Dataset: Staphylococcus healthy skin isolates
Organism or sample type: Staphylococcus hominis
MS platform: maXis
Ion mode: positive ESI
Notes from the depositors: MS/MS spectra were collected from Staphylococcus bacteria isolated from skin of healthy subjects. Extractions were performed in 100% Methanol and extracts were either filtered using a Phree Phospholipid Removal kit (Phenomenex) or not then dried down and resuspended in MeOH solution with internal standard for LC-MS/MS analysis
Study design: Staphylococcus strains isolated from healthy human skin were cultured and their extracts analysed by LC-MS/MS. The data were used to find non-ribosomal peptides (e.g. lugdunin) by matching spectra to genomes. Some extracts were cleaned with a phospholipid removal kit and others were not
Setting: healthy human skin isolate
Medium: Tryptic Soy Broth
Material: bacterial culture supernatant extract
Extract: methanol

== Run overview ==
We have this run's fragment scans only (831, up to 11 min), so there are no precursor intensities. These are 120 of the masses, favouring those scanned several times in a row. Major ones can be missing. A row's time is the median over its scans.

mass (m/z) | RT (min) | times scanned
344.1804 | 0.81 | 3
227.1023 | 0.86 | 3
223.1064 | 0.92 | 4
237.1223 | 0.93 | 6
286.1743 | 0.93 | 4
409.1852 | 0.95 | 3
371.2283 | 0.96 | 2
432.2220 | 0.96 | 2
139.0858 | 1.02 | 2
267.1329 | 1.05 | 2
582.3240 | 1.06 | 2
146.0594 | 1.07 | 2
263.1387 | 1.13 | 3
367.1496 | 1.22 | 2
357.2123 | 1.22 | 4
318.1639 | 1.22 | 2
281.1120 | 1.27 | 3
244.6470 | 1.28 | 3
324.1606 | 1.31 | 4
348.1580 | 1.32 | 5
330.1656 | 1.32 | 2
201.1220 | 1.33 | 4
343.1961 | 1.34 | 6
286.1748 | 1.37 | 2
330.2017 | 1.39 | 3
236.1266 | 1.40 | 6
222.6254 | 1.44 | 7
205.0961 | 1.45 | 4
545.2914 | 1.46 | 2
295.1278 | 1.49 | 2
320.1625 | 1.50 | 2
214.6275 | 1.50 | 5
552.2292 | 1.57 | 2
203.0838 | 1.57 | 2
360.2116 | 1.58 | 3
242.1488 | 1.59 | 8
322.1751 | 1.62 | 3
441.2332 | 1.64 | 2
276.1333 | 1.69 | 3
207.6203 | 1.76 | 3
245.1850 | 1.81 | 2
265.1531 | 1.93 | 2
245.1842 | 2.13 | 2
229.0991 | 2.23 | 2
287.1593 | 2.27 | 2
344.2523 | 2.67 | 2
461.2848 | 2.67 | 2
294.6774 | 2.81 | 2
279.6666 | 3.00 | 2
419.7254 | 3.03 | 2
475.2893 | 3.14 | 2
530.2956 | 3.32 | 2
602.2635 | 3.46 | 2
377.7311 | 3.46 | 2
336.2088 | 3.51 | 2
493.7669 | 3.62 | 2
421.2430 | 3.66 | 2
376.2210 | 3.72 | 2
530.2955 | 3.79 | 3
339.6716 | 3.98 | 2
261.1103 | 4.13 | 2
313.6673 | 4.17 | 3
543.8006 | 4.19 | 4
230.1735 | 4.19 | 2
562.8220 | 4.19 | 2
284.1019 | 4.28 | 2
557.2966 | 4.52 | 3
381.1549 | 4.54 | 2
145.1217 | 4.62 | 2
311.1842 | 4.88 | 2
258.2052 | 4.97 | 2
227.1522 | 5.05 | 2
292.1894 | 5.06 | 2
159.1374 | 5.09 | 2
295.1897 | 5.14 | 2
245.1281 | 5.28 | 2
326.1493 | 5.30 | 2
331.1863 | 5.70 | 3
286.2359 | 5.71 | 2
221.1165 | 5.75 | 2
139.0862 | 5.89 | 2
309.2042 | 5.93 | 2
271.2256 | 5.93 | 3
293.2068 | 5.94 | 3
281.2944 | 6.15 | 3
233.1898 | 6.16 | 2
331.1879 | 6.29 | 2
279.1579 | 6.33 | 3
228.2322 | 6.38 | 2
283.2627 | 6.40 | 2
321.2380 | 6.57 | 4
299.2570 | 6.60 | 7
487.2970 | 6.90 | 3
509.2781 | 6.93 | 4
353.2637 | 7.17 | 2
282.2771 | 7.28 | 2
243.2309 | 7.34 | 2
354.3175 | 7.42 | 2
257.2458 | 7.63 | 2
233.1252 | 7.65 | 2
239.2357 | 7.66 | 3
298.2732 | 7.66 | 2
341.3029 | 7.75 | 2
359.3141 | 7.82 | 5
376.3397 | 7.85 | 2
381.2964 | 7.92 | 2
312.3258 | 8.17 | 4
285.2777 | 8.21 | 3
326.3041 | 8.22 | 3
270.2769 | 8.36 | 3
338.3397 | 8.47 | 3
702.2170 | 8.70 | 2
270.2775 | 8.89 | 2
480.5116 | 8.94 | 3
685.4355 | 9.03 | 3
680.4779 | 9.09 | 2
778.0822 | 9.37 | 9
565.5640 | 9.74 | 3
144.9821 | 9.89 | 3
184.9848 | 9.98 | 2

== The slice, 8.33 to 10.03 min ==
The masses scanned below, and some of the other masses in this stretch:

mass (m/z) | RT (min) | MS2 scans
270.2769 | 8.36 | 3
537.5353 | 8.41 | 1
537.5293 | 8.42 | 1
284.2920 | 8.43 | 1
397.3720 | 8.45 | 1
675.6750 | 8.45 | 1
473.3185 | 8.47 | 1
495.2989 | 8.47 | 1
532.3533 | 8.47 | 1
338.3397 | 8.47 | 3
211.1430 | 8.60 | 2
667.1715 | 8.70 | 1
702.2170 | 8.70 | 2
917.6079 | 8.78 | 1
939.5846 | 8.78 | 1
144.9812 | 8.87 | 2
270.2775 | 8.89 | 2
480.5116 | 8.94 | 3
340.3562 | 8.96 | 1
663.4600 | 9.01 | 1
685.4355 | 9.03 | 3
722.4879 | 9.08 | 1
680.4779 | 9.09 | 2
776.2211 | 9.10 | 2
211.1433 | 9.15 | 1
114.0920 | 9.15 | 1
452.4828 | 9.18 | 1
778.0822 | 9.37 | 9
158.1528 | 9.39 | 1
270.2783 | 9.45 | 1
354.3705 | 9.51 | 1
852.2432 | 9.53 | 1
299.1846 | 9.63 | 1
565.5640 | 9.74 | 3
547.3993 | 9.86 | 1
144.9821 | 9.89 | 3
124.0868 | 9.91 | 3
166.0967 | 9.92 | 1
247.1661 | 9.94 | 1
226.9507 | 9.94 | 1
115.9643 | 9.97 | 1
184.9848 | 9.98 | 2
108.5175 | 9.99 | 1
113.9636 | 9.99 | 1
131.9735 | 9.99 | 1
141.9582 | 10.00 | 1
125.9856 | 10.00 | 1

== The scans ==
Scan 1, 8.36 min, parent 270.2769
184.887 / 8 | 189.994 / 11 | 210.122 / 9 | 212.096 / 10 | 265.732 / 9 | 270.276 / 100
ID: Ion formula probably C17H36NO+. This scan alone may not settle the call.

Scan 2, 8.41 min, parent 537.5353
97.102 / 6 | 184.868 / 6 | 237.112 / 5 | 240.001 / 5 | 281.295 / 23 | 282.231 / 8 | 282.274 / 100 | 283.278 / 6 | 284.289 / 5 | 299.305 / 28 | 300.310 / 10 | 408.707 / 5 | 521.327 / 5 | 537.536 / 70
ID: The ion is C34H69N2O2+. This scan alone may not settle the call.

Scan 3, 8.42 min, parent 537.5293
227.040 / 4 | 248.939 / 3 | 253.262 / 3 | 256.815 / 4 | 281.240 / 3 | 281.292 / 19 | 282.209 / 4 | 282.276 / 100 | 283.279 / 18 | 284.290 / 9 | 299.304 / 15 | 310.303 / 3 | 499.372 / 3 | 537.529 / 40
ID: Tentatively N-[2-(hexadecanoylamino)ethyl]hexadecanamide, CCCCCCCCCCCCCCCC(=O)NCCNC(=O)CCCCCCCCCCCCCCC or a related isomer (C34H68N2O2, [M+H]+). Confidence 0.63. Class: Fatty Acyls. This scan alone may not settle the call.
Peaks: 281.292: C18H37N2+; 282.276: C18H36NO+; 299.304: C18H39N2O+; 537.529: C34H69N2O2+ precursor

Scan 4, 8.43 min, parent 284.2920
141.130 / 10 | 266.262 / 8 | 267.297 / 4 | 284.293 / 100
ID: Ion formula probably C18H38NO+.

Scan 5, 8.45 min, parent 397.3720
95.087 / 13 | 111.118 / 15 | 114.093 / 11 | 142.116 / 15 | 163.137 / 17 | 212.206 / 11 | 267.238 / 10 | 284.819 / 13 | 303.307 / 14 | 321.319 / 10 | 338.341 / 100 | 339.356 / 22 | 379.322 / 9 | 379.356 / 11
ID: By mass alone: 111.118 C8H15+, 95.087 C7H11+. Formula: undetermined. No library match.

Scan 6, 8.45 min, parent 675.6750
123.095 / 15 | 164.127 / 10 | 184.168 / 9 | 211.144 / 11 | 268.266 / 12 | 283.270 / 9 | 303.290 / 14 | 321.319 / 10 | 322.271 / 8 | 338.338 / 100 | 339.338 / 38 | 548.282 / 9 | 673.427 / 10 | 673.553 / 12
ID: The ion is C44H87N2O2+. This scan alone may not settle the call. Confidence 0.90.
Peaks: 184.168: C11H22NO+; 211.144: C11H19N2O2+; 268.266: C17H34NO+; 322.271: C20H36NO2+; 338.338: C22H44NO+

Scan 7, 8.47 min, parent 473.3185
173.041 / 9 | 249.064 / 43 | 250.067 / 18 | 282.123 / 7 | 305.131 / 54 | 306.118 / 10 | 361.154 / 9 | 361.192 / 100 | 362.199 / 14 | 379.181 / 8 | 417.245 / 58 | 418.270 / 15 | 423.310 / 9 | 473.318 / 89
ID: Ion C29H46O3P+, likely [M+H]+ of C29H45O3P; structure open. Confidence 0.86. Class: Benzene and substituted derivatives. This scan alone may not settle the call.
Possible structures for C29H45O3P [M+H]+ (probability): 20% CC(C)(C)c1ccc(OP(C)(=O)Oc2ccc(C(C)(C)C)cc2C(C)(C)C)c(C(C)(C)C)c1; 11% bis(2,4-ditert-butylphenyl) methyl phosphite, COP(Oc1ccc(C(C)(C)C)cc1C(C)(C)C)Oc1ccc(C(C)(C)C)cc1C(C)(C)C; 9% Cc1cc(C(C)(C)C)c(OP(O)Oc2ccc(C(C)(C)C)cc2C(C)(C)C)c(C(C)(C)C)c1; 60% something else
Peaks: 305.131: C17H22O3P+; 361.192: C21H30O3P+; 473.318: C29H46O3P+ precursor

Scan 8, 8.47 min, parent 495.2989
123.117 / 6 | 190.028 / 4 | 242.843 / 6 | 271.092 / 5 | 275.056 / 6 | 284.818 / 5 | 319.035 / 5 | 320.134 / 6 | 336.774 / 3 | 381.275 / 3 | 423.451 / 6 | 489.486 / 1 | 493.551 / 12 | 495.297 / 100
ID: Elutes with scan 7, and the two masses fit one molecule, C29H45O3P, as [M+H]+ there and [M+Na]+ here. So this ion is probably C29H45NaO3P+.

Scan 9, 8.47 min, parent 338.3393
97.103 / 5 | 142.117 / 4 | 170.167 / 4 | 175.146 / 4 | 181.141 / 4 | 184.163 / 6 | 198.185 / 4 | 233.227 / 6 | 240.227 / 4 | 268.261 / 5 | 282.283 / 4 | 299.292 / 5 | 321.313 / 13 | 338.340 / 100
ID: Ion formula probably C22H44NO+.

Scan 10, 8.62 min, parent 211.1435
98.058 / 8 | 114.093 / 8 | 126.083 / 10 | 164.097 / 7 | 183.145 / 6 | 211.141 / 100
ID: Ion formula probably C11H19N2O2+.

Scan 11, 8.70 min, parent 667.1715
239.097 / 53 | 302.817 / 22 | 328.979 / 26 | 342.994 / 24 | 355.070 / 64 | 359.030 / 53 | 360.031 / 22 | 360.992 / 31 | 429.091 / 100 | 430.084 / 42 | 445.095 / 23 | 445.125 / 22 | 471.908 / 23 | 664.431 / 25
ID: Likely siloxane background ion. This scan alone may not settle the call. Confidence 0.91.

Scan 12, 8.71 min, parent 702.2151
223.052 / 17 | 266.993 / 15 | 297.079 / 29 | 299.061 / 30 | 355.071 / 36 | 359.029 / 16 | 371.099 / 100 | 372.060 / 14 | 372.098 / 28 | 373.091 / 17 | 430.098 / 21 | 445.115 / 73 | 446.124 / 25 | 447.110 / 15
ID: Likely siloxane background ion. This scan alone may not settle the call. Confidence 0.91.

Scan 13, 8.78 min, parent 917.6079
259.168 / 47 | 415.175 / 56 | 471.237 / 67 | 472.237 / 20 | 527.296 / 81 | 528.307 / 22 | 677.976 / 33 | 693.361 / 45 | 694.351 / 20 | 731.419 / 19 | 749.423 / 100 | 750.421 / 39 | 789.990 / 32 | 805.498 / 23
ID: [M+H]+ of C56H84O10; best candidate, uncertain: CC(C)(C)c1cc(CCC(=O)OCC(CO)(COC(=O)CCc2cc(C(C)(C)C)c(O)c(C(C)(C)C)c2)COC(=O)CCc2cc(C(C)(C)C)c(O)c(C(C)(C)C)c2)cc(C(C)(C)C)c1O. This scan alone may not settle the call. Confidence 0.60.
Possible structures for C56H84O10 [M+H]+ (probability): 60% CC(C)(C)c1cc(CCC(=O)OCC(CO)(COC(=O)CCc2cc(C(C)(C)C)c(O)c(C(C)(C)C)c2)COC(=O)CCc2cc(C(C)(C)C)c(O)c(C(C)(C)C)c2)cc(C(C)(C)C)c1O; 40% something else
Peaks: 259.168: C17H23O2+; 415.175: C23H27O7+; 471.237: C27H35O7+; 527.296: C31H43O7+; 693.361: C40H53O10+; 731.419: C44H59O9+; 749.423: C44H61O10+

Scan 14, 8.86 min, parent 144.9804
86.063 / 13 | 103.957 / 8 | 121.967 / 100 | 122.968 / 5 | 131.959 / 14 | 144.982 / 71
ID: Likely inorganic or metal-containing ion. Confidence 0.80.

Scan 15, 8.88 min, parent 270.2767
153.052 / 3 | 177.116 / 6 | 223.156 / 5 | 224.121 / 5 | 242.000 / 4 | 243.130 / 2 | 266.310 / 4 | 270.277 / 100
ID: Ion formula probably C17H36NO+. This scan alone may not settle the call.

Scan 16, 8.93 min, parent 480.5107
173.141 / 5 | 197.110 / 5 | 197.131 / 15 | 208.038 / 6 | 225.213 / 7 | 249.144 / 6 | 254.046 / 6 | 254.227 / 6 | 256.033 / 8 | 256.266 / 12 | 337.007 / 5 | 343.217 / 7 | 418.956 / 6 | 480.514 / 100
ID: Ion formula probably C32H66NO+. This scan alone may not settle the call.

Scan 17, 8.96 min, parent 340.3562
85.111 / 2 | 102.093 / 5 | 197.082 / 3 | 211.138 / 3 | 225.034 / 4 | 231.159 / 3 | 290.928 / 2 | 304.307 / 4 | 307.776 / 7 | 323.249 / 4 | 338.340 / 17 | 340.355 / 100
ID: The ion is C22H46NO+. This scan alone may not settle the call.

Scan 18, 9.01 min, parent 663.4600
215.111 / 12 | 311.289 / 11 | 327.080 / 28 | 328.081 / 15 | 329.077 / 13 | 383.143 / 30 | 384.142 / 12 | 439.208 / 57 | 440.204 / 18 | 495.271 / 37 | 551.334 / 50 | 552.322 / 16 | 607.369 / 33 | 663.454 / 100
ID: Ion formula probably C42H64O4P+. This scan alone may not settle the call. Some main peaks are unassigned, so the spectrum may be mixed.

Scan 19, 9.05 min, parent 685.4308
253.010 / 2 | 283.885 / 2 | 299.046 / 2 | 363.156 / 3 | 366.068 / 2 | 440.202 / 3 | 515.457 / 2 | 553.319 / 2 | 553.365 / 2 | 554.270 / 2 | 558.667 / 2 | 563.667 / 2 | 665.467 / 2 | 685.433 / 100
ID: Ion formula probably C42H63NaO4P+. Another ion of the same compound would help confirm this.

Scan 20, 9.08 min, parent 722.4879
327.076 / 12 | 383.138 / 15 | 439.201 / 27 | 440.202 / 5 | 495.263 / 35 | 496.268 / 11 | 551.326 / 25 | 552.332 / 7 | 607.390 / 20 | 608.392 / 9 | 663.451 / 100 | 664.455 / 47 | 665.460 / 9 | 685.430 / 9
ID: Ion formula probably C44H69NO5P+. Confidence 0.58.
Peaks: 327.076: C18H16O4P+; 439.201: C26H32O4P+; 495.263: C30H40O4P+; 551.326: C34H48O4P+; 607.390: C38H56O4P+; 663.451: C42H64O4P+ loss of C2H5NO

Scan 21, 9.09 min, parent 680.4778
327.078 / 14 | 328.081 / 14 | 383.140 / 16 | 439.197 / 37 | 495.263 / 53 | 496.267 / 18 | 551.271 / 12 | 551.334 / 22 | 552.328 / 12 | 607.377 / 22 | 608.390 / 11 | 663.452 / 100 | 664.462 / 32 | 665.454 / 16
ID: Likely Tris(2,4-di-tert-butylphenyl)phosphate, CC(C)(C)c1ccc(OP(=O)(Oc2ccc(C(C)(C)C)cc2C(C)(C)C)Oc2ccc(C(C)(C)C)cc2C(C)(C)C)c(C(C)(C)C)c1 (C42H63O4P, [M+NH4]+). Confidence 0.78. Class: Organic phosphoric acids and derivatives.
Possible structures for C42H63O4P [M+NH4]+ (probability): 78% Tris(2,4-di-tert-butylphenyl)phosphate, CC(C)(C)c1ccc(OP(=O)(Oc2ccc(C(C)(C)C)cc2C(C)(C)C)Oc2ccc(C(C)(C)C)cc2C(C)(C)C)c(C(C)(C)C)c1; 22% something else
Peaks: 383.140: C22H24O4P+; 495.263: C30H40O4P+; 552.328: C33H47NO4P+; 608.390: C37H55NO4P+ loss of C5H12; 663.452: C42H64O4P+ loss of NH3

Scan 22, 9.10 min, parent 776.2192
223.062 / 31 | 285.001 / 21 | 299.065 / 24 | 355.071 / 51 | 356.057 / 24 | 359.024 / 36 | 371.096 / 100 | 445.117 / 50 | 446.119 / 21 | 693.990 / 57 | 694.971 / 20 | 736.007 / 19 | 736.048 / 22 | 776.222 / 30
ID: Likely siloxane background ion. This scan alone may not settle the call. Confidence 0.77.

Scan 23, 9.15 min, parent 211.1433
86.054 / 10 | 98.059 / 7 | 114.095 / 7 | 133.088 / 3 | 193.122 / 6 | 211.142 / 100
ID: Ion formula probably C11H19N2O2+.

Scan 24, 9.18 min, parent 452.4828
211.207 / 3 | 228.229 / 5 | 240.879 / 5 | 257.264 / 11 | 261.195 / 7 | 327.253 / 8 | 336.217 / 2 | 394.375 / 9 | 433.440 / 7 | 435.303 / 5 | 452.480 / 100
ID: Ion formula probably C30H62NO+. This scan alone may not settle the call.

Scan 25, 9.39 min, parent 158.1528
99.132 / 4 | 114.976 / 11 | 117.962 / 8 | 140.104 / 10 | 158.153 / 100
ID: Ion formula probably C9H20NO+.

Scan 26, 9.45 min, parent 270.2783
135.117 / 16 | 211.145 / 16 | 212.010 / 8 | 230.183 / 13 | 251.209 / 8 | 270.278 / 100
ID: Ion formula probably C17H36NO+. This scan alone may not settle the call.

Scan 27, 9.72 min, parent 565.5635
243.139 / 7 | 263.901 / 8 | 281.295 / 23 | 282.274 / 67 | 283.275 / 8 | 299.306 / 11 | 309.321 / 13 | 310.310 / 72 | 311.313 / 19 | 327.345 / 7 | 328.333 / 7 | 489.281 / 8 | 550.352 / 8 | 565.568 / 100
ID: The ion is C36H73N2O2+. This scan alone may not settle the call.

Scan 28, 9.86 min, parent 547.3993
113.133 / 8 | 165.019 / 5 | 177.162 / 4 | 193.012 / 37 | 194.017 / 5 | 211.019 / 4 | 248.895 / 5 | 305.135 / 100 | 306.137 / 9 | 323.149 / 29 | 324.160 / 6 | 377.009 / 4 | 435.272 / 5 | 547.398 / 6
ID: Ion C33H55O6+, likely [M+H]+ of C33H54O6; structure open. Confidence 0.95. Class: Benzene and substituted derivatives.
Possible structures for C33H54O6 [M+H]+ (probability): 27% Tris(2-ethylhexyl)trimellitate, CCCCC(CC)COC(=O)c1ccc(C(=O)OCC(CC)CCCC)c(C(=O)OCC(CC)CCCC)c1; 19% trioctyl benzene-1,2,4-tricarboxylate, CCCCCCCCOC(=O)c1ccc(C(=O)OCCCCCCCC)c(C(=O)OCCCCCCCC)c1; 5% tris(6-methylheptyl) benzene-1,2,4-tricarboxylate, CC(C)CCCCCOC(=O)c1ccc(C(=O)OCCCCCC(C)C)c(C(=O)OCCCCCC(C)C)c1; 4% trioctan-2-yl benzene-1,2,4-tricarboxylate, CCCCCCC(C)OC(=O)c1ccc(C(=O)OC(C)CCCCCC)c(C(=O)OC(C)CCCCCC)c1; 45% something else
Peaks: 113.133: C8H17+; 165.019: C8H5O4+; 193.012: C9H5O5+; 305.135: C17H21O5+; 323.149: C17H23O6+; 435.272: C25H39O6+; 547.398: C33H55O6+ precursor

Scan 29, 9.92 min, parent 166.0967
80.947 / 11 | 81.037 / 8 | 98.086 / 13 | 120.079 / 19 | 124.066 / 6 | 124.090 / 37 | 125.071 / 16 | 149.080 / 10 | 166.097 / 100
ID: The ion is C8H12N3O+. This scan alone may not settle the call.

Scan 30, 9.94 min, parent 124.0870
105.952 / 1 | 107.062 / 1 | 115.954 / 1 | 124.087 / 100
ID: Ion formula probably C6H10N3+. This scan alone may not settle the call.

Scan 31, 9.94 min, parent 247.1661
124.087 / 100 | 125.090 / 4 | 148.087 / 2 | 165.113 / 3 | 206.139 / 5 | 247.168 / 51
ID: Ion formula probably C12H19N6+. This scan alone may not settle the call. Confidence 0.88.
Peaks: 124.087: C6H10N3+; 206.139: C10H16N5+ loss of C2H3N; 247.168: C12H19N6+ precursor

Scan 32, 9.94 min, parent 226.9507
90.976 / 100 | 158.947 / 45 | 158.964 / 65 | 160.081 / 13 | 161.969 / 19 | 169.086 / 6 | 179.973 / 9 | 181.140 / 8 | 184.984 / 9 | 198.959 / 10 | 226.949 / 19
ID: Likely salt cluster ion. This scan alone may not settle the call. Confidence 0.95.

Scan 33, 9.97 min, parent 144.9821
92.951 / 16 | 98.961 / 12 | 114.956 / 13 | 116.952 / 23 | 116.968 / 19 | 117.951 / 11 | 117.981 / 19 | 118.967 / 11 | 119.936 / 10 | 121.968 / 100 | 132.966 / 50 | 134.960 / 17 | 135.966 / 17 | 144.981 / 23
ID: Ion formula probably C5H2N2NaS+. This scan alone may not settle the call. Some main peaks are unassigned, so the spectrum may be mixed.

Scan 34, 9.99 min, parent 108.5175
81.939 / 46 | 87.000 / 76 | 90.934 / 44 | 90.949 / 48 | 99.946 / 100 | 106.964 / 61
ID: Likely inorganic or metal-containing ion. Confidence 0.80.

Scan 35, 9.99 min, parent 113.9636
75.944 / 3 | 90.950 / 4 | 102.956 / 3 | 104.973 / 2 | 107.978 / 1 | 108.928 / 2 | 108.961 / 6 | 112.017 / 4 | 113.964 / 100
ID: Likely iron adduct ion: FeC2H4NO+. This scan alone may not settle the call. Confidence 0.94.

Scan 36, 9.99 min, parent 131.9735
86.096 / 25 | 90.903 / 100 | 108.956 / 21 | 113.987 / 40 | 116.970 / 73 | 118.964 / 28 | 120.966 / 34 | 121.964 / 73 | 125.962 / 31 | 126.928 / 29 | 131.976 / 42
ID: Likely inorganic or metal-containing ion. This scan alone may not settle the call. Confidence 0.73.

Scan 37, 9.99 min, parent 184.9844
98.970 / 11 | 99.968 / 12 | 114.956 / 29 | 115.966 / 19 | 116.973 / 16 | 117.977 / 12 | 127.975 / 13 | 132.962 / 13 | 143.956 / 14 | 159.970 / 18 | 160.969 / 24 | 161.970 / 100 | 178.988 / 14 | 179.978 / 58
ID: Likely inorganic or metal-containing ion. This scan alone may not settle the call. Confidence 0.78.

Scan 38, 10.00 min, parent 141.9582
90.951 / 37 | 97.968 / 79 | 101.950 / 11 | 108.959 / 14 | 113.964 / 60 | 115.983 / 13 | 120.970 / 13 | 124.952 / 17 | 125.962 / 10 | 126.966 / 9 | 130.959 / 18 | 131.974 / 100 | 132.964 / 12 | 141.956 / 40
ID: Likely inorganic or metal-containing ion. Confidence 0.80.

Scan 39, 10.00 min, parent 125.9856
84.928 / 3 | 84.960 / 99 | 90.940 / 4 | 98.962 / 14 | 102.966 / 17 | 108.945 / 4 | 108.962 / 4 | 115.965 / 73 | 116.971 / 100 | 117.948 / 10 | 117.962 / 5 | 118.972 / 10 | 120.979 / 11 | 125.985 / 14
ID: Likely inorganic or metal-containing ion. Confidence 0.80.

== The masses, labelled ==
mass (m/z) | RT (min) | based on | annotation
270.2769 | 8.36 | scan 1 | tentatively C17H36NO+
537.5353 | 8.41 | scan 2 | probably C34H69N2O2+
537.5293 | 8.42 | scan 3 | tentatively N-[2-(hexadecanoylamino)ethyl]hexadecanamide or an isomer, C34H68N2O2 [M+H]+, usually a lab contaminant
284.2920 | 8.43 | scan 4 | tentatively C18H38NO+
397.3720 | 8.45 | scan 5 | unknown
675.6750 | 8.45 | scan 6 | probably C44H87N2O2+
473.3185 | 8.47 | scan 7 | probably C29H45O3P [M+H]+
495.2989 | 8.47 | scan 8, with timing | probably [M+Na]+ of the molecule that gives 473.3185 (C29H45O3P)
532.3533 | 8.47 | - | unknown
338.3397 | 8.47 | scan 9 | tentatively C22H44NO+
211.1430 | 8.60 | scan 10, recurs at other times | tentatively C11H19N2O2+ (perhaps background, or a peak's tail)
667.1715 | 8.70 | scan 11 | probably a siloxane background ion
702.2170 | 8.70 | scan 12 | probably a siloxane background ion
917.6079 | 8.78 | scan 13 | tentatively CC(C)(C)c1cc(CCC(=O)OCC(CO)(COC(=O)CCc2cc(C(C)(C)C)c(O)c(C(C)(C)C)c2)COC(=O)CCc2cc(C(C)(C)C)c(O)c(C(C)(C)C)c2)cc(C(C)(C)C)c1O, C56H84O10 [M+H]+, usually a lab contaminant
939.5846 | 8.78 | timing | probably [M+Na]+ of the molecule that gives 917.6079 (C56H84O10), usually a lab contaminant
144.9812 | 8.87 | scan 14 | probably an inorganic or metal-containing ion
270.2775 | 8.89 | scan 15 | tentatively C17H36NO+
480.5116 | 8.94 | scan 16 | tentatively C32H66NO+
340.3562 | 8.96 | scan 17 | probably C22H46NO+
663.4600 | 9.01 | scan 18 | tentatively C42H64O4P+ (the spectrum may be mixed)
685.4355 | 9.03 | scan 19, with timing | probably [M+Na]+ of the molecule that gives 680.4779 (likely Tris(2,4-di-tert-butylphenyl)phosphate), usually a lab contaminant
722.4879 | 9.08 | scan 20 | tentatively C44H69NO5P+
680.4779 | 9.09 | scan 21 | likely Tris(2,4-di-tert-butylphenyl)phosphate, C42H63O4P [M+NH4]+, usually a lab contaminant
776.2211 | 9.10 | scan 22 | probably a siloxane background ion
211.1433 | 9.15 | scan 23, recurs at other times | tentatively C11H19N2O2+ (perhaps background, or a peak's tail)
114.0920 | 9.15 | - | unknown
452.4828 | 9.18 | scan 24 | tentatively C30H62NO+
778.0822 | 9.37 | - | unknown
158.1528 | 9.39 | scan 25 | tentatively C9H20NO+
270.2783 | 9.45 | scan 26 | tentatively C17H36NO+
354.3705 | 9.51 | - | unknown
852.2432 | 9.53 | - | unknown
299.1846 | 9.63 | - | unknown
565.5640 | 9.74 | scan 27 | probably C36H73N2O2+
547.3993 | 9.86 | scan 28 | probably C33H54O6 [M+H]+
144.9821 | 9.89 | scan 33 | tentatively C5H2N2NaS+ (the spectrum may be mixed)
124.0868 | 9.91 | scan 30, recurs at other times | tentatively C6H10N3+ (perhaps background, or a peak's tail)
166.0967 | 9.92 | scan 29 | probably C8H12N3O+
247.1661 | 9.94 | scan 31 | tentatively C12H19N6+
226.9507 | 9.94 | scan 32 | probably a salt cluster ion
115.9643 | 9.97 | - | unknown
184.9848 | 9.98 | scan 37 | probably an inorganic or metal-containing ion
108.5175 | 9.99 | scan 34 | probably an inorganic or metal-containing ion
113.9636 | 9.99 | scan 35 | probably an iron adduct ion
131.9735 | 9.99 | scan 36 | probably an inorganic or metal-containing ion
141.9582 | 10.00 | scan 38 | probably an inorganic or metal-containing ion
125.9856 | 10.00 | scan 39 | probably an inorganic or metal-containing ion

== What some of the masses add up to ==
- At 8.47 min, 2 masses probably come from one molecule, C29H45O3P: 473.3185 [M+H]+ and 495.2989 [M+Na]+.
- At 8.78 min, 2 masses probably come from one molecule, tentatively CC(C)(C)c1cc(CCC(=O)OCC(CO)(COC(=O)CCc2cc(C(C)(C)C)c(O)c(C(C)(C)C)c2)COC(=O)CCc2cc(C(C)(C)C)c(O)c(C(C)(C)C)c2)cc(C(C)(C)C)c1O (C56H84O10), usually a lab contaminant: 917.6079 [M+H]+ and 939.5846 [M+Na]+.
- At 9.09 min, 2 masses probably come from one molecule, likely Tris(2,4-di-tert-butylphenyl)phosphate (C42H63O4P), usually a lab contaminant: 680.4779 [M+NH4]+ and 685.4355 [M+Na]+.